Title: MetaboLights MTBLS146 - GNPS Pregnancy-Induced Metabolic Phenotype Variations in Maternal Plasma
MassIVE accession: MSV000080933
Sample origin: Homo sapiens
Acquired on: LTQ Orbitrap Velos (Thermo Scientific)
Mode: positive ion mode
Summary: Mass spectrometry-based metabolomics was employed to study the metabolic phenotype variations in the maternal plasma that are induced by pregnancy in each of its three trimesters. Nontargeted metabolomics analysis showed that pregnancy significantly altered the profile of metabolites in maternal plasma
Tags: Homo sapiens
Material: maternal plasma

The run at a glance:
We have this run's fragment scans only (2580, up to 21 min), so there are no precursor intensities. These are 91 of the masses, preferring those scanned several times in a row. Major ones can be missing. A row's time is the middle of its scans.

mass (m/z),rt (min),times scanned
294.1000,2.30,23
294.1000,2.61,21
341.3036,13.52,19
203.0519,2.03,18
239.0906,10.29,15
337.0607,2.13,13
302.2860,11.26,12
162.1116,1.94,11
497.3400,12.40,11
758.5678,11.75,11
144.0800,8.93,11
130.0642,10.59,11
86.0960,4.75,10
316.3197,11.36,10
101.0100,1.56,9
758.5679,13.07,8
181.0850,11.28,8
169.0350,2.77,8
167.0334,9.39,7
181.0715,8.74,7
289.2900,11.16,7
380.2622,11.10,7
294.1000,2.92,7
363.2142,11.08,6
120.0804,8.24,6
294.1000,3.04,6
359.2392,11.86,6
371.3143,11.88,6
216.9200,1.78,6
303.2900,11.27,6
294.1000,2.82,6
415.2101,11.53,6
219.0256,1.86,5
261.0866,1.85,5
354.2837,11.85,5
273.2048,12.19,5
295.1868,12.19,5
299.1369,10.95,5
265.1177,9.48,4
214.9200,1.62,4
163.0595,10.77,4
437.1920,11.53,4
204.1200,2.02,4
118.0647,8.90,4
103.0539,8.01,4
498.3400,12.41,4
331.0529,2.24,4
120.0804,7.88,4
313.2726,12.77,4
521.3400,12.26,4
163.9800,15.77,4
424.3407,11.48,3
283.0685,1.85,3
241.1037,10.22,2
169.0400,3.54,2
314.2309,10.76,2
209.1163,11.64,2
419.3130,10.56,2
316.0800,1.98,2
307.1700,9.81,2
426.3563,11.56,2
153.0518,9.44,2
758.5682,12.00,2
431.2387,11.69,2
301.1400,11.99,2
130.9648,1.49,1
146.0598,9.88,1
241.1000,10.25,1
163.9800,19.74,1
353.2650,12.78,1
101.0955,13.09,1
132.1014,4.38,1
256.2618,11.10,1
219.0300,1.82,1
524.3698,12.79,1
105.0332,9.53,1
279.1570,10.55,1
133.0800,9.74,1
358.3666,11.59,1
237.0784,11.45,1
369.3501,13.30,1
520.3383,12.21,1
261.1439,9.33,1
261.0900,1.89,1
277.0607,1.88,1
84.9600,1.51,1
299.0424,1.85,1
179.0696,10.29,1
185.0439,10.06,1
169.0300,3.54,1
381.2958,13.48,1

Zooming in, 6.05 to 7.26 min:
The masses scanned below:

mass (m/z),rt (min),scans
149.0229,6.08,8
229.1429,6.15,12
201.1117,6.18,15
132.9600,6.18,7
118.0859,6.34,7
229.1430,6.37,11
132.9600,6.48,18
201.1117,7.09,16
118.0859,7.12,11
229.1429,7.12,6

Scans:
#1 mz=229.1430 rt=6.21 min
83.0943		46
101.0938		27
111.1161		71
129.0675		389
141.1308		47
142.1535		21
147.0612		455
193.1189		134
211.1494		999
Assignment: The ion is C12H21O4+. A better scan would help confirm this. Much of the strong signal is not assigned to this ion.

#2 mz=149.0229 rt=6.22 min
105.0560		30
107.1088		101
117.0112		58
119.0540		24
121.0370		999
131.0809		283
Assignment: Best ion formula, uncertain: C8H5O3+. A better scan would help confirm this. Much of the strong signal is not assigned to this ion.

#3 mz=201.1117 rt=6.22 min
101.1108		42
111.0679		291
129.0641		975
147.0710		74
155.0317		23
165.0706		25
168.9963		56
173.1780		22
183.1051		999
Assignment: Best ion formula, uncertain: C10H17O4+. A better scan would help confirm this. Much of the strong signal is not assigned to this ion.

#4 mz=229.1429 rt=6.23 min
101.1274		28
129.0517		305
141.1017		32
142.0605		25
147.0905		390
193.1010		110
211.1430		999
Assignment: Best ion formula, uncertain: C12H21O4+. A better scan would help confirm this. Much of the strong signal is not assigned to this ion.

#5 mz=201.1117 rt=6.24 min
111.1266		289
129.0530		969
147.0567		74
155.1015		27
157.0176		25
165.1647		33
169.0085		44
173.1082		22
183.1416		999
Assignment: Best ion formula, uncertain: C10H17O4+. A better scan would help confirm this. Much of the strong signal is not assigned to this ion.

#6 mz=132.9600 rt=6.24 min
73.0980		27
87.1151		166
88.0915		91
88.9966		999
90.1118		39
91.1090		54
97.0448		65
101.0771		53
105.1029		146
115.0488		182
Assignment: Likely inorganic or metal-containing ion. A better scan would help confirm this.

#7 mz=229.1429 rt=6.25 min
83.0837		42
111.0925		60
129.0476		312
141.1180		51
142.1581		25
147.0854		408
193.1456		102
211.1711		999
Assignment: Best ion formula, uncertain: C12H21O4+. A better scan would help confirm this. Much of the strong signal is not assigned to this ion.

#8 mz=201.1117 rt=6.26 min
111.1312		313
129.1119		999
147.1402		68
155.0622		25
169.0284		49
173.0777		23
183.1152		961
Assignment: Best ion formula, uncertain: C10H17O4+. A better scan would help confirm this. Much of the strong signal is not assigned to this ion.

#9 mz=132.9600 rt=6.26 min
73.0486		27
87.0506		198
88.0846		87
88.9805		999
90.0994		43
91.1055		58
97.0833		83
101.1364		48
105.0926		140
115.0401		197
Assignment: Likely inorganic or metal-containing ion. A better scan would help confirm this.

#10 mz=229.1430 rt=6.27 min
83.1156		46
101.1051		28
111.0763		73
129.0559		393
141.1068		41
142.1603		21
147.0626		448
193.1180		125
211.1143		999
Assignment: The ion is C12H21O4+. A better scan would help confirm this. Much of the strong signal is not assigned to this ion.

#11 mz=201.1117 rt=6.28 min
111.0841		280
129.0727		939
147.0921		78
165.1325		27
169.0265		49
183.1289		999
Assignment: Best ion formula, uncertain: C10H17O4+. A better scan would help confirm this. Much of the strong signal is not assigned to this ion.

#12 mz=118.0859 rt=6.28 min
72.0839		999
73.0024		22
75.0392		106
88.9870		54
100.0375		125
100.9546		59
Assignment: Best ion formula, uncertain: C5H12NO2+.

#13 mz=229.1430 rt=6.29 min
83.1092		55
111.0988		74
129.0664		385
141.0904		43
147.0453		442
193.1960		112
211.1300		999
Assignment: Best ion formula, uncertain: C12H21O4+. A better scan would help confirm this.

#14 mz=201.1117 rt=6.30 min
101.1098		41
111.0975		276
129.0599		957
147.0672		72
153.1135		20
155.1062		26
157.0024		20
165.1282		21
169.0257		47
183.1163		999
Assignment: Best ion formula, uncertain: C10H17O4+. A better scan would help confirm this. Much of the strong signal is not assigned to this ion.

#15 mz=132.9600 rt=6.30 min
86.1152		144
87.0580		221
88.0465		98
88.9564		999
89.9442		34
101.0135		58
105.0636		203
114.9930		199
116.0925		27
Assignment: Likely inorganic or metal-containing ion. A better scan would help confirm this.

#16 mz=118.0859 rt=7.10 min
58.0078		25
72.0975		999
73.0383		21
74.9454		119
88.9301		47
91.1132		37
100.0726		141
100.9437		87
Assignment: Best ion formula, uncertain: C5H12NO2+. Much of the strong signal is not assigned to this ion.

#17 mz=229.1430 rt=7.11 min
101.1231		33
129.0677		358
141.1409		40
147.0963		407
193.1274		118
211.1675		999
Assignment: Best ion formula, uncertain: C12H21O4+. A better scan would help confirm this. Much of the strong signal is not assigned to this ion.

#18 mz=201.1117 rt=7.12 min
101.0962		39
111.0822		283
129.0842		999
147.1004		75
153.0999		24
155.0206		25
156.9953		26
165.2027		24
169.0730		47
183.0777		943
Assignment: Best ion formula, uncertain: C10H17O4+. A better scan would help confirm this. Much of the strong signal is not assigned to this ion.

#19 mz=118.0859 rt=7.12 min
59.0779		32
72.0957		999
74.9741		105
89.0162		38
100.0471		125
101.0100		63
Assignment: Best ion formula, uncertain: C5H12NO2+. Much of the strong signal is not assigned to this ion.

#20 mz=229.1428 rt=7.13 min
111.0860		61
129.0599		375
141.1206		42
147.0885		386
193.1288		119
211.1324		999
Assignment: Ion C12H21O4+, likely [M+H]+ of C12H20O4; structure open. A better scan would help confirm this.

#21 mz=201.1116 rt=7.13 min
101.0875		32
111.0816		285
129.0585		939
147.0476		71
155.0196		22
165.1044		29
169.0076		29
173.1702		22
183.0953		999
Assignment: Best ion formula, uncertain: C10H17O4+. A better scan would help confirm this. Much of the strong signal is not assigned to this ion.

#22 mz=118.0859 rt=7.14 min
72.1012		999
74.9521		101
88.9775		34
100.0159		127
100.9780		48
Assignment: Best ion formula, uncertain: C5H12NO2+. Much of the strong signal is not assigned to this ion.

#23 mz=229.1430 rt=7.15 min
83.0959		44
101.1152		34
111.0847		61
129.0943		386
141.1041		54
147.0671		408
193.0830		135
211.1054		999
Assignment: The ion is C12H21O4+. A better scan would help confirm this. Much of the strong signal is not assigned to this ion.

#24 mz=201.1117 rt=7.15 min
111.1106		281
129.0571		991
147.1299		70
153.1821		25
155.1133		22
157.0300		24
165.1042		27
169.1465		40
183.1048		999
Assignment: Best ion formula, uncertain: C10H17O4+. A better scan would help confirm this. Much of the strong signal is not assigned to this ion.

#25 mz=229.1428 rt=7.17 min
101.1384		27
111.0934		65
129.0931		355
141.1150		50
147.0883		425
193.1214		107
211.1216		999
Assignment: Best ion formula, uncertain: C12H21O4+. A better scan would help confirm this. Much of the strong signal is not assigned to this ion.

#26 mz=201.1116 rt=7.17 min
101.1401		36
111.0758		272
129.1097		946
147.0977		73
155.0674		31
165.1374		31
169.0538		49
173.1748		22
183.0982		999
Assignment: Best ion formula, uncertain: C10H17O4+. A better scan would help confirm this. Much of the strong signal is not assigned to this ion.

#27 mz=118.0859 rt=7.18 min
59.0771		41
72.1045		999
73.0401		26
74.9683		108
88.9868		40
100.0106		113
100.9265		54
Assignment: Best ion formula, uncertain: C5H12NO2+. A better scan would help confirm this. Much of the strong signal is not assigned to this ion.

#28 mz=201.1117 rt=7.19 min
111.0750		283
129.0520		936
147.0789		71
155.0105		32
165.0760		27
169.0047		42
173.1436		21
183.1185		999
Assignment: Best ion formula, uncertain: C10H17O4+. A better scan would help confirm this. Much of the strong signal is not assigned to this ion.

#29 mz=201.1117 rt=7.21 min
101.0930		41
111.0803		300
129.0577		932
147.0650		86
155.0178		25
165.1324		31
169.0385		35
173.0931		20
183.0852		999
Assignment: Best ion formula, uncertain: C10H17O4+. A better scan would help confirm this. Much of the strong signal is not assigned to this ion.

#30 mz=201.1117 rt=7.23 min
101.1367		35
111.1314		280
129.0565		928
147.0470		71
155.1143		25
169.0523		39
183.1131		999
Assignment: Best ion formula, uncertain: C10H17O4+. A better scan would help confirm this. Much of the strong signal is not assigned to this ion.

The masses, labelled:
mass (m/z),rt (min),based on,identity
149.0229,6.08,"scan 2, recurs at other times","tentatively C8H5O3+ (the spectrum may be mixed) (perhaps background, or a peak's tail)"
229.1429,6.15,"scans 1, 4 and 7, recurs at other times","probably C12H21O4+ (the spectrum may be mixed) (perhaps background, or a peak's tail)"
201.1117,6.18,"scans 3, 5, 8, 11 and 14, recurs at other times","tentatively C10H17O4+ (the spectrum may be mixed) (perhaps background, or a peak's tail)"
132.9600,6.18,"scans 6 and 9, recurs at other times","probably an inorganic or metal-containing ion (perhaps background, or a peak's tail)"
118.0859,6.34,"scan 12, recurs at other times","tentatively C5H12NO2+ (perhaps background, or a peak's tail)"
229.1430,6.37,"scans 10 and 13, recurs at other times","probably C12H21O4+ (the spectrum may be mixed) (perhaps background, or a peak's tail)"
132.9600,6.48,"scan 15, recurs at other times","probably an inorganic or metal-containing ion (perhaps background, or a peak's tail)"
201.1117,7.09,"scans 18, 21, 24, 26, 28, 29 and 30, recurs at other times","tentatively C10H17O4+ (the spectrum may be mixed) (perhaps background, or a peak's tail)"
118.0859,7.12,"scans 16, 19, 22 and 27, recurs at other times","tentatively C5H12NO2+ (the spectrum may be mixed) (perhaps background, or a peak's tail)"
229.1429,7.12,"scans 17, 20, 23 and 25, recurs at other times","probably C12H20O4 [M+H]+ (perhaps background, or a peak's tail)"